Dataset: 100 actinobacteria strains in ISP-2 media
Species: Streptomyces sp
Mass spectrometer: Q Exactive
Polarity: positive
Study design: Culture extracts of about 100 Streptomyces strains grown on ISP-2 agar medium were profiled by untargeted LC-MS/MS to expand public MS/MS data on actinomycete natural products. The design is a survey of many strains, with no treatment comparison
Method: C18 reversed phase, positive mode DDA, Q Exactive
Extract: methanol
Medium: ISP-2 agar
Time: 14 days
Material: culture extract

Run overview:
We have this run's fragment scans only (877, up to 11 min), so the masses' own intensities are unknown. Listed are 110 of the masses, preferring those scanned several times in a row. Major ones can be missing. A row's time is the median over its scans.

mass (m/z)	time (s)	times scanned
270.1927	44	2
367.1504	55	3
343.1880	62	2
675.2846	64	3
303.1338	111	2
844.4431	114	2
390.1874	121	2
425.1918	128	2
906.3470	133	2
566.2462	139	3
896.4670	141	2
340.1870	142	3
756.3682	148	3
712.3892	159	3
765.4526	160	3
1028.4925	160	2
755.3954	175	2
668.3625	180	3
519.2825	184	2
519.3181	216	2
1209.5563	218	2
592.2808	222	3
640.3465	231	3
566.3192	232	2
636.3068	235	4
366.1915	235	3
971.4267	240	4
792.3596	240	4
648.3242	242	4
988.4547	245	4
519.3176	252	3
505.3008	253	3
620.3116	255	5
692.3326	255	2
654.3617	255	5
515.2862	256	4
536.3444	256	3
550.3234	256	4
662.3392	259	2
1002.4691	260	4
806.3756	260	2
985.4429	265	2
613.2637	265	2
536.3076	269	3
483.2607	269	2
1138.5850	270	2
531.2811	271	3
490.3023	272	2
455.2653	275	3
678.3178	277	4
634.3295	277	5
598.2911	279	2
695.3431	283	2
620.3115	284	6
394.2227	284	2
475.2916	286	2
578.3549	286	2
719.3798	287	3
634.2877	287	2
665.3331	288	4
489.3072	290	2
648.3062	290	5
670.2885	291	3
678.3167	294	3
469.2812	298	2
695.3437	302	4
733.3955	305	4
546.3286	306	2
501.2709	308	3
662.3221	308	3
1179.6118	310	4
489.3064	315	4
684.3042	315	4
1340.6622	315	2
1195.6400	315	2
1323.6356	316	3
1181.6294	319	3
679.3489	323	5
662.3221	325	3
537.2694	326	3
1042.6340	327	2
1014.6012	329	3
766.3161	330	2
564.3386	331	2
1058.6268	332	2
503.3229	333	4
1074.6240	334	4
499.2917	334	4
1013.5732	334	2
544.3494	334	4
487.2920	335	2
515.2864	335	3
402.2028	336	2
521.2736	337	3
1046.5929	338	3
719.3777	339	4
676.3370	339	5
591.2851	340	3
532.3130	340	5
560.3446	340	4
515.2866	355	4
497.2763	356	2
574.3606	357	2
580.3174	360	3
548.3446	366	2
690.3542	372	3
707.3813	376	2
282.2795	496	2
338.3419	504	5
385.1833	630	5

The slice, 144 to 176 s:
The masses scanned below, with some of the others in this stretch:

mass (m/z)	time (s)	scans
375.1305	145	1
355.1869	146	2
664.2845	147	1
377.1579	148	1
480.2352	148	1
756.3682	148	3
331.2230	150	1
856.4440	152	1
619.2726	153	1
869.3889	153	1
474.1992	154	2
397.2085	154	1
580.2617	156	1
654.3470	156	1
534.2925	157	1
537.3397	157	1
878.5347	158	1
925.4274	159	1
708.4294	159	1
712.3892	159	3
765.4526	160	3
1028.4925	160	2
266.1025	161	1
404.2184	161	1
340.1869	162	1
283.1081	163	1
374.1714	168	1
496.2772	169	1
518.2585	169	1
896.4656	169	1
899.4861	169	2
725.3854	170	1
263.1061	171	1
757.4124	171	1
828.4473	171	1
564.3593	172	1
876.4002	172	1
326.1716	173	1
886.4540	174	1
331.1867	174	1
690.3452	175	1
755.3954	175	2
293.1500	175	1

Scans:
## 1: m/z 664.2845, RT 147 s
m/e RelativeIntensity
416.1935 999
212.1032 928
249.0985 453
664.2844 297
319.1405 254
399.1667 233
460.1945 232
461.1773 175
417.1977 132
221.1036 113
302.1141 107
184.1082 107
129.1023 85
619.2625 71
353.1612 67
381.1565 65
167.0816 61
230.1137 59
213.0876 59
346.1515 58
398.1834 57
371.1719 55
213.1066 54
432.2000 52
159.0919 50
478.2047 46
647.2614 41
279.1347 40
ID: Ion C31H38N9O8+, likely [M+H]+ of C31H37N9O8; structure open.
Annotated peaks:
  m/z 129.1023 C6H13N2O+
  m/z 159.0919 C10H11N2+
  m/z 167.0816 C8H11N2O2+
  m/z 184.1082 C8H14N3O2+
  m/z 212.1032 C9H14N3O3+
  m/z 221.1036 C10H13N4O2+
  m/z 249.0985 C11H13N4O3+
  m/z 461.1773 C20H25N6O7+
  m/z 478.2047 C20H28N7O7+
  m/z 619.2625 C30H35N8O7+
  m/z 664.2844 C31H38N9O8+ (precursor)

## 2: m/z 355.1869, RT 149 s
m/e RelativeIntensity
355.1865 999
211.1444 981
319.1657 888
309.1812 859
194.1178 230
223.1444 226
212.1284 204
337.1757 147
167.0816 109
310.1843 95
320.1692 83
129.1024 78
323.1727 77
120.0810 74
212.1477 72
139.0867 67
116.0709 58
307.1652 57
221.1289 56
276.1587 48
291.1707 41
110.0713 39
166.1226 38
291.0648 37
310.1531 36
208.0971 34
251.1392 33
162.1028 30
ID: Tentatively CC(C)CC1C(=O)N2CCCC2C2(O)OC(C(=O)O)(C(C)C)C(=O)N12 or a related isomer (C17H26N2O6, [M+H]+).
Annotated peaks:
  m/z 116.0709 C5H10NO2+
  m/z 129.1024 C6H13N2O+
  m/z 139.0867 C7H11N2O+
  m/z 167.0816 C8H11N2O2+
  m/z 194.1178 C11H16NO2+
  m/z 211.1444 C11H19N2O2+
  m/z 212.1284 C11H18NO3+
  m/z 221.1289 C12H17N2O2+
  m/z 223.1444 C12H19N2O2+
  m/z 276.1587 C16H22NO3+
  m/z 291.1707 C16H23N2O3+
  m/z 307.1652 C16H23N2O4+
  m/z 309.1812 C16H25N2O4+
  m/z 319.1657 C17H23N2O4+
  m/z 337.1757 C17H25N2O5+
  m/z 355.1865 C17H27N2O6+ (precursor)
Possible structures for C17H26N2O6 [M+H]+ (probability):
  CC(C)CC1C(=O)N2CCCC2C2(O)OC(C(=O)O)(C(C)C)C(=O)N12: 0.27
  not listed: 0.73

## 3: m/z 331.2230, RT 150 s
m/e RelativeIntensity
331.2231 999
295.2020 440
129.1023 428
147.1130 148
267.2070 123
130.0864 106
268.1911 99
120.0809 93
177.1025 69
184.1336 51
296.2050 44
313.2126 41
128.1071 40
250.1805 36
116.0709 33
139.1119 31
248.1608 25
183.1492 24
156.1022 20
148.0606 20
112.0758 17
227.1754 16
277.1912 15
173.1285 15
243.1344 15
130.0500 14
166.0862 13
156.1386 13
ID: Ion C16H31N2O5+, likely [M+H]+ of C16H30N2O5; structure open.
Annotated peaks:
  m/z 116.0709 C5H10NO2+
  m/z 128.1071 C7H14NO+
  m/z 129.1023 C6H13N2O+
  m/z 130.0864 C6H12NO2+
  m/z 139.1119 C9H15O+
  m/z 147.1130 C6H15N2O2+
  m/z 148.0606 C5H10NO4+
  m/z 156.1022 C8H14NO2+
  m/z 177.1025 C10H13N2O+
  m/z 183.1492 C10H19N2O+
  m/z 184.1336 C10H18NO2+
  m/z 250.1805 C15H24NO2+
  m/z 267.2070 C15H27N2O2+
  m/z 268.1911 C15H26NO3+
  m/z 295.2020 C16H27N2O3+
  m/z 313.2126 C16H29N2O4+
  m/z 331.2231 C16H31N2O5+ (precursor)

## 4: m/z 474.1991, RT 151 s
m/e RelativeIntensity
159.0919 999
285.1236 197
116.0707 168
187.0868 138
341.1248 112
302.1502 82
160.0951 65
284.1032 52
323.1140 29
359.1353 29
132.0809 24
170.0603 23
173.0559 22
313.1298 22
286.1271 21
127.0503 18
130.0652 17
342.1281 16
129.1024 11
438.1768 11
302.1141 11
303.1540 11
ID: Ion C22H28N5O7+, likely [M+H]+ of C22H27N5O7; structure open.
Annotated peaks:
  m/z 116.0707 C5H10NO2+
  m/z 159.0919 C10H11N2+
  m/z 187.0868 C11H11N2O+
  m/z 284.1032 C15H14N3O3+
  m/z 285.1236 C16H17N2O3+
  m/z 302.1502 C16H20N3O3+
  m/z 341.1248 C17H17N4O4+
Possible structures for C22H27N5O7 [M+H]+ (probability):
  NCC(=O)NC(CC(=O)O)C(=O)NC(Cc1c[nH]c2ccccc12)C(=O)N1CCCC1C(=O)O (in silico): 0.22
  not listed: 0.78

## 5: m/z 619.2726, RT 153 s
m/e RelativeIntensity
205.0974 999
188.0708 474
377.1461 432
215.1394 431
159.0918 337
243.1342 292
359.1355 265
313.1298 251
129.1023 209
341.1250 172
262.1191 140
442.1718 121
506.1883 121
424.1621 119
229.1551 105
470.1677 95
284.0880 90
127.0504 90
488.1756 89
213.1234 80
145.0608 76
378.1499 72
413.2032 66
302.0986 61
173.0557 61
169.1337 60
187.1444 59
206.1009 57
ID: Ion C28H39N6O10+, likely [M+H]+ of C28H38N6O10; structure open.
Annotated peaks:
  m/z 127.0504 C5H7N2O2+
  m/z 129.1023 C6H13N2O+
  m/z 145.0608 C5H9N2O3+
  m/z 159.0918 C10H11N2+
  m/z 169.1337 C9H17N2O+
  m/z 173.0557 C6H9N2O4+
  m/z 187.1444 C9H19N2O2+
  m/z 188.0708 C11H10NO2+
  m/z 205.0974 C11H13N2O2+
  m/z 213.1234 C10H17N2O3+
  m/z 215.1394 C10H19N2O3+
  m/z 229.1551 C11H21N2O3+
  m/z 262.1191 C13H16N3O3+
  m/z 284.0880 C11H14N3O6+
  m/z 302.0986 C11H16N3O7+
  m/z 413.2032 C18H29N4O7+
  m/z 470.1677 C22H24N5O7+
  m/z 488.1756 C22H26N5O8+
  m/z 506.1883 C22H28N5O9+

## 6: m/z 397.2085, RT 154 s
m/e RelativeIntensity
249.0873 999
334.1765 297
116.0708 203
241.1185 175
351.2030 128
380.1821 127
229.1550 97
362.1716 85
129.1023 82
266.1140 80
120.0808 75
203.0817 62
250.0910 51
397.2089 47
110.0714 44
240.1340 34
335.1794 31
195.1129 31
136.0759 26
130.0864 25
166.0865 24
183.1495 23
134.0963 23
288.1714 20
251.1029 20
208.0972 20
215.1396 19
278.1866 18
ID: Ion formula C18H29N4O6+; adduct and structure open.
Annotated peaks:
  m/z 110.0714 C5H8N3+
  m/z 116.0708 C5H10NO2+
  m/z 129.1023 C6H13N2O+
  m/z 203.0817 C11H11N2O2+
  m/z 229.1550 C11H21N2O3+
  m/z 241.1185 C11H17N2O4+
  m/z 249.0873 C12H13N2O4+
  m/z 266.1140 C12H16N3O4+
  m/z 334.1765 C17H24N3O4+
  m/z 351.2030 C17H27N4O4+
  m/z 362.1716 C18H24N3O5+
  m/z 380.1821 C18H26N3O6+
  m/z 397.2089 C18H29N4O6+ (precursor)

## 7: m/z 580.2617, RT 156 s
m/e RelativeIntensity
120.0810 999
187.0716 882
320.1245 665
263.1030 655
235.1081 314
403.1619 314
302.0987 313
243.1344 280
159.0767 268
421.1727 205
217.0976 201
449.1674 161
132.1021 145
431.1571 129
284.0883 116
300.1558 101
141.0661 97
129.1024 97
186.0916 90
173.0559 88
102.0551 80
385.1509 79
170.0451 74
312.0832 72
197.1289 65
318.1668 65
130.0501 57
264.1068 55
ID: Ion C26H38N5O10+, likely [M+H]+ of C26H37N5O10; structure open. Class: Polypeptides.
Annotated peaks:
  m/z 102.0551 C4H8NO2+
  m/z 129.1024 C6H13N2O+
  m/z 130.0501 C5H8NO3+
  m/z 132.1021 C6H14NO2+
  m/z 141.0661 C6H9N2O2+
  m/z 159.0767 C6H11N2O3+
  m/z 170.0451 C7H8NO4+
  m/z 173.0559 C6H9N2O4+
  m/z 186.0916 C12H12NO+
  m/z 187.0716 C7H11N2O4+
  m/z 197.1289 C10H17N2O2+
  m/z 217.0976 C12H13N2O2+
  m/z 235.1081 C12H15N2O3+
  m/z 243.1344 C11H19N2O4+
  m/z 263.1030 C13H15N2O4+
  m/z 284.0883 C11H14N3O6+
  m/z 300.1558 C13H22N3O5+
  m/z 302.0987 C11H16N3O7+
  m/z 312.0832 C12H14N3O7+
  m/z 318.1668 C13H24N3O6+
  m/z 320.1245 C15H18N3O5+
  m/z 421.1727 C19H25N4O7+
  m/z 431.1571 C20H23N4O7+
  m/z 449.1674 C20H25N4O8+

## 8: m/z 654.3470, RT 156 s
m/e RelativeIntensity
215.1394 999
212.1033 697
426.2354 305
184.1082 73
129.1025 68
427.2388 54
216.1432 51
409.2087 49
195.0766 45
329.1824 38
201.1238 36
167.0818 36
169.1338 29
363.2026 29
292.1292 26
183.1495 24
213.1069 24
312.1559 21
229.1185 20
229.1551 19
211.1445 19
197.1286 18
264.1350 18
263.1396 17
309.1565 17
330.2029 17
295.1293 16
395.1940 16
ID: Ion C29H48N7O10+, likely [M+H]+ of C29H47N7O10; structure open.
Annotated peaks:
  m/z 129.1025 C6H13N2O+
  m/z 184.1082 C8H14N3O2+
  m/z 195.0766 C9H11N2O3+
  m/z 212.1033 C9H14N3O3+
  m/z 215.1394 C10H19N2O3+

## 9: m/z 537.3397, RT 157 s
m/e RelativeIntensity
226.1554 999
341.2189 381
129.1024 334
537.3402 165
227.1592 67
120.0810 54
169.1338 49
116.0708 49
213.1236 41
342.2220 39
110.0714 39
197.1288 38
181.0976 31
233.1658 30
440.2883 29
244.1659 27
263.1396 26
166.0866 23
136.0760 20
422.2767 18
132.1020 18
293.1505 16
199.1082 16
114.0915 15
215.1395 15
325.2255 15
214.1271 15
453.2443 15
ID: Ion C26H45N6O6+, likely [M+H]+ of C26H44N6O6; structure open.
Annotated peaks:
  m/z 116.0708 C5H10NO2+
  m/z 129.1024 C6H13N2O+
  m/z 169.1338 C9H17N2O+
  m/z 213.1236 C10H17N2O3+
  m/z 226.1554 C11H20N3O2+
  m/z 341.2189 C16H29N4O4+
  m/z 537.3402 C26H45N6O6+ (precursor)
Possible structures for C26H44N6O6 [M+H]+ (probability):
  CC(C)C(NC(=O)C1CCCN1)C(=O)N1CCCC1C(=O)NC(CCCCN)C(=O)N1CCCC1C(=O)O (in silico): 0.17
  not listed: 0.83

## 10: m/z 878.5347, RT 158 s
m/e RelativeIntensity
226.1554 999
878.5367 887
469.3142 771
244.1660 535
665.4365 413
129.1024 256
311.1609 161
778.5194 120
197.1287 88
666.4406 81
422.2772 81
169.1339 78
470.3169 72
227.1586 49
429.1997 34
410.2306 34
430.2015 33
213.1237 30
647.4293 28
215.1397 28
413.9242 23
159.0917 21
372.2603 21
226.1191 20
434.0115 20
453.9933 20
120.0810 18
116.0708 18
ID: By mass alone: 169.1339 C9H17N2O+, 129.1024 C6H13N2O+.

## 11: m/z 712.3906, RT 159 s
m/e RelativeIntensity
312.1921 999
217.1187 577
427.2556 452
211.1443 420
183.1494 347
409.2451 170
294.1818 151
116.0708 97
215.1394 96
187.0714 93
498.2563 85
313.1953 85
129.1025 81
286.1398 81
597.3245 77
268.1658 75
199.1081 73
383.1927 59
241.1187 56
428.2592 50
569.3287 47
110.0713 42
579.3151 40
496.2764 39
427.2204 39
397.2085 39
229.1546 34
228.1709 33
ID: Ion formula probably C32H54N7O11+.
Annotated peaks:
  m/z 110.0713 C5H8N3+
  m/z 116.0708 C5H10NO2+
  m/z 129.1025 C6H13N2O+
  m/z 183.1494 C10H19N2O+
  m/z 187.0714 C7H11N2O4+
  m/z 199.1081 C9H15N2O3+
  m/z 211.1443 C11H19N2O2+
  m/z 215.1394 C10H19N2O3+
  m/z 268.1658 C13H22N3O3+
  m/z 294.1818 C15H24N3O3+
  m/z 498.2563 C22H36N5O8+
  m/z 569.3287 C26H45N6O8+

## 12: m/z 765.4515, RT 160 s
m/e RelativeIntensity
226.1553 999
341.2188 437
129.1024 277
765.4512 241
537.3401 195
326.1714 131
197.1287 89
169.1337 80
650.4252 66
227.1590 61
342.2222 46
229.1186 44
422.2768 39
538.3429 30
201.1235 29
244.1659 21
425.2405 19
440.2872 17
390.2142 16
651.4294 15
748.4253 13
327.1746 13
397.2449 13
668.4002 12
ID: Ion C36H61N8O10+, likely [M+H]+ of C36H60N8O10; structure open.
Annotated peaks:
  m/z 129.1024 C6H13N2O+
  m/z 169.1337 C9H17N2O+
  m/z 197.1287 C10H17N2O2+
  m/z 226.1553 C11H20N3O2+
  m/z 650.4252 C32H56N7O7+
  m/z 765.4512 C36H61N8O10+ (precursor)

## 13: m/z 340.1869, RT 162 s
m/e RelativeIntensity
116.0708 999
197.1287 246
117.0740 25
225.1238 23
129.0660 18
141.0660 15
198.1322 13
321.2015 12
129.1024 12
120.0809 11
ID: Tentatively CCC(C)C(NC(=O)C1CCC(=O)N1)C(=O)N1CCCC1C(=O)O or a related isomer (C16H25N3O5, [M+H]+).
Annotated peaks:
  m/z 116.0708 C5H10NO2+
  m/z 197.1287 C10H17N2O2+

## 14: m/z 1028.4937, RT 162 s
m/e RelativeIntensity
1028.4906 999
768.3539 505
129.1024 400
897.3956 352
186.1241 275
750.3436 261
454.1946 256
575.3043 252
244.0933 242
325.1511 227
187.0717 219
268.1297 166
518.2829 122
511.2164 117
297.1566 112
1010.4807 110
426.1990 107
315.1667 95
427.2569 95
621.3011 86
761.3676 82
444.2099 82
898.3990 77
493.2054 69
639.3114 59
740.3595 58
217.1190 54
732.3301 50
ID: Neutral losses: H2O to 1010.4807. By mass alone: 129.1024 C6H13N2O+.

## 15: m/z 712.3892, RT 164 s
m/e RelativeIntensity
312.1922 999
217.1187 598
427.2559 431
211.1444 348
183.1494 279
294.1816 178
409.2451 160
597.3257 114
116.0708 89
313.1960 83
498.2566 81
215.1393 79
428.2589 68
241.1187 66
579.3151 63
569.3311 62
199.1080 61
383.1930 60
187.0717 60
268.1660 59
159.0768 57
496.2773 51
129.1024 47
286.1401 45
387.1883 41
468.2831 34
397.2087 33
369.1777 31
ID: Ion formula probably C32H54N7O11+.
Annotated peaks:
  m/z 116.0708 C5H10NO2+
  m/z 129.1024 C6H13N2O+
  m/z 159.0768 C6H11N2O3+
  m/z 183.1494 C10H19N2O+
  m/z 199.1080 C9H15N2O3+
  m/z 211.1444 C11H19N2O2+
  m/z 215.1393 C10H19N2O3+
  m/z 268.1660 C13H22N3O3+
  m/z 294.1816 C15H24N3O3+
  m/z 387.1883 C16H27N4O7+
  m/z 498.2566 C22H36N5O8+

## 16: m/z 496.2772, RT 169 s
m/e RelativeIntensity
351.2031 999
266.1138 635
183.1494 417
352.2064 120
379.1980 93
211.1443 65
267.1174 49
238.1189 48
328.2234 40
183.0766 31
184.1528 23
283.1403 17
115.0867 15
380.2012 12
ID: Ion C23H38N5O7+, likely [M+H]+ of C23H37N5O7; structure open.
Annotated peaks:
  m/z 183.1494 C10H19N2O+
  m/z 211.1443 C11H19N2O2+
  m/z 238.1189 C11H16N3O3+
  m/z 266.1138 C12H16N3O4+
  m/z 351.2031 C17H27N4O4+
  m/z 379.1980 C18H27N4O5+
Possible structures for C23H37N5O7 [M+H]+ (probability):
  CCC(C)C(NC(=O)C1CCCN1C(=O)CNC(=O)C1CCC(=O)N1)C(=O)NC(C(=O)O)C(C)C (in silico): 0.15
  CC(C)CC(NC(=O)C1CCCN1C(=O)CNC(=O)C1CCC(=O)N1)C(=O)NC(C(=O)O)C(C)C (in silico): 0.04
  not listed: 0.81

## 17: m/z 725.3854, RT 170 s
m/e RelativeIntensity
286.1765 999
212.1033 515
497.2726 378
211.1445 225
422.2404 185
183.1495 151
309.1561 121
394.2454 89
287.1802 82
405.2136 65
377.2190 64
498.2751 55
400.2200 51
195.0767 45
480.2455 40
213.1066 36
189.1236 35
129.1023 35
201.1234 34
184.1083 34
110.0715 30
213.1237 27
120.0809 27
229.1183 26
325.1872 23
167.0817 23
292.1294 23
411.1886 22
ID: Ion C32H53N8O11+, likely [M+H]+ of C32H52N8O11; structure open.
Annotated peaks:
  m/z 183.1495 C10H19N2O+
  m/z 195.0767 C9H11N2O3+
  m/z 211.1445 C11H19N2O2+
  m/z 212.1033 C9H14N3O3+
  m/z 400.2200 C17H30N5O6+

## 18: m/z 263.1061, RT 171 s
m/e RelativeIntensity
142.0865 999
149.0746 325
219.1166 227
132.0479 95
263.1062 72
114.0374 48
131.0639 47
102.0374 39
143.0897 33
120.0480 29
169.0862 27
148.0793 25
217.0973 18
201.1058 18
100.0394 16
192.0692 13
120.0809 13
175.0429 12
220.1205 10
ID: Ion formula C10H19N2O4S+; adduct and structure open.
Annotated peaks:
  m/z 114.0374 C5H8NS+
  m/z 131.0639 C5H11N2S+
  m/z 132.0479 C5H10NOS+
  m/z 142.0865 C7H12NO2+
  m/z 149.0746 C5H13N2OS+
  m/z 219.1166 C9H19N2O2S+
  m/z 263.1062 C10H19N2O4S+ (precursor)

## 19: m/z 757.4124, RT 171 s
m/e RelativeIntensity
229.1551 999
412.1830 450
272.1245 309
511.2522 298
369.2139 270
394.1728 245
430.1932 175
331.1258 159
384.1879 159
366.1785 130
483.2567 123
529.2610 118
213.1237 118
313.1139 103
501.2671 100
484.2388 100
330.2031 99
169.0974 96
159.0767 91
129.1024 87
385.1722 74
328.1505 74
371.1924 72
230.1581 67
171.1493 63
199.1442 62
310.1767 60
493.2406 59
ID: By mass alone: 129.1024 C6H13N2O+. Candidate ion formulas, none certain: C37H61N2O14+, score 0.34.

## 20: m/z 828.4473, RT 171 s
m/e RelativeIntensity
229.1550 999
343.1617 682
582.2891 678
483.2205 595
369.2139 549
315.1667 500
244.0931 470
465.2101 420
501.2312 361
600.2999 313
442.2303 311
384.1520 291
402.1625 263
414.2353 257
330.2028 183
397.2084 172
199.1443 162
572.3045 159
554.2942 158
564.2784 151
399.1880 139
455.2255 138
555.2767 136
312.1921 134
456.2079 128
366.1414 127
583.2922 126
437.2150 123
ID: Unassigned.

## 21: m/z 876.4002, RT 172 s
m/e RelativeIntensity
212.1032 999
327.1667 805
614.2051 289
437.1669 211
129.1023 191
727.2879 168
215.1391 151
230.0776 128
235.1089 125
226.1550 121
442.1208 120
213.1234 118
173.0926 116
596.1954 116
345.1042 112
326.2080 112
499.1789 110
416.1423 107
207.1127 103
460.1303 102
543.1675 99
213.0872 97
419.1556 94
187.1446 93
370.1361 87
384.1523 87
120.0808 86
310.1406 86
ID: By mass alone: 129.1023 C6H13N2O+.

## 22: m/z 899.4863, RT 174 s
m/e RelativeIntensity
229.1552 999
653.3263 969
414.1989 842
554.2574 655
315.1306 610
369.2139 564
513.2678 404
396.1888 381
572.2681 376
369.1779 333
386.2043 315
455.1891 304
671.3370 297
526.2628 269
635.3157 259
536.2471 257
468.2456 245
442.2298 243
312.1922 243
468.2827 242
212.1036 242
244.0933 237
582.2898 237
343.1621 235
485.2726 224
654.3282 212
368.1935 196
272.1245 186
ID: Ion formula probably C42H68N8NaO12+. This ion alone may not settle the call.

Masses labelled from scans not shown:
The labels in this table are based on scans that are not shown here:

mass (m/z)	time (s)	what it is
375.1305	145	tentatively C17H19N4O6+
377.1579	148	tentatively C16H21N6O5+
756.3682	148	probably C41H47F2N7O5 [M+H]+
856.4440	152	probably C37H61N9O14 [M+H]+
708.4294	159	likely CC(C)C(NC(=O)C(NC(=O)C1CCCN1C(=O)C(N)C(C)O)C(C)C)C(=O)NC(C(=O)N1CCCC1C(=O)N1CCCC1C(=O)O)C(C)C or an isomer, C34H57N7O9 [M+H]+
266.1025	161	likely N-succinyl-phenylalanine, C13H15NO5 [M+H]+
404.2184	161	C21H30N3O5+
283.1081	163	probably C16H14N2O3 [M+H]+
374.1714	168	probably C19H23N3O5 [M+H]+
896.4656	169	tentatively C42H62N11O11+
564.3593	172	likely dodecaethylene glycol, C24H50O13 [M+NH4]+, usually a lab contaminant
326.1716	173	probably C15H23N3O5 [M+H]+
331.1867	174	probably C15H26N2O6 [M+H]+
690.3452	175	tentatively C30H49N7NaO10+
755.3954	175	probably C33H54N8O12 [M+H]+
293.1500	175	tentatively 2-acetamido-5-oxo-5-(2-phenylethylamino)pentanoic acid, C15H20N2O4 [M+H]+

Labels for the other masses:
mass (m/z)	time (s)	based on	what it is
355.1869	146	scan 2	tentatively CC(C)CC1C(=O)N2CCCC2C2(O)OC(C(=O)O)(C(C)C)C(=O)N12 or an isomer, C17H26N2O6 [M+H]+
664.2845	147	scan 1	probably C31H37N9O8 [M+H]+
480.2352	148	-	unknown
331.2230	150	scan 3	probably C16H30N2O5 [M+H]+
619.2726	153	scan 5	probably C28H38N6O10 [M+H]+
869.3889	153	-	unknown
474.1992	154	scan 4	probably C22H27N5O7 [M+H]+
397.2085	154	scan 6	C18H29N4O6+
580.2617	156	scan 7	probably C26H37N5O10 [M+H]+
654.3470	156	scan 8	probably C29H47N7O10 [M+H]+
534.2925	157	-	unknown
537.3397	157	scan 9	probably C26H44N6O6 [M+H]+
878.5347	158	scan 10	unknown
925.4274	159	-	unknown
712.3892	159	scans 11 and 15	tentatively C32H54N7O11+
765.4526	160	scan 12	probably C36H60N8O10 [M+H]+
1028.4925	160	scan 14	unknown
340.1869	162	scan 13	tentatively CCC(C)C(NC(=O)C1CCC(=O)N1)C(=O)N1CCCC1C(=O)O or an isomer, C16H25N3O5 [M+H]+
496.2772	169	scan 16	probably C23H37N5O7 [M+H]+
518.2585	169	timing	probably [M+Na]+ of the molecule that gives 496.2772 (C23H37N5O7)
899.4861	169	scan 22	tentatively C42H68N8NaO12+
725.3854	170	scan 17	probably C32H52N8O11 [M+H]+
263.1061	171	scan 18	C10H19N2O4S+
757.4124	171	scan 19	unknown
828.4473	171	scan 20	unknown
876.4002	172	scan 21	unknown
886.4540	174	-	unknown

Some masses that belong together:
- At 169 s, 2 masses probably come from one molecule, C23H37N5O7: 496.2772 [M+H]+ and 518.2585 [M+Na]+.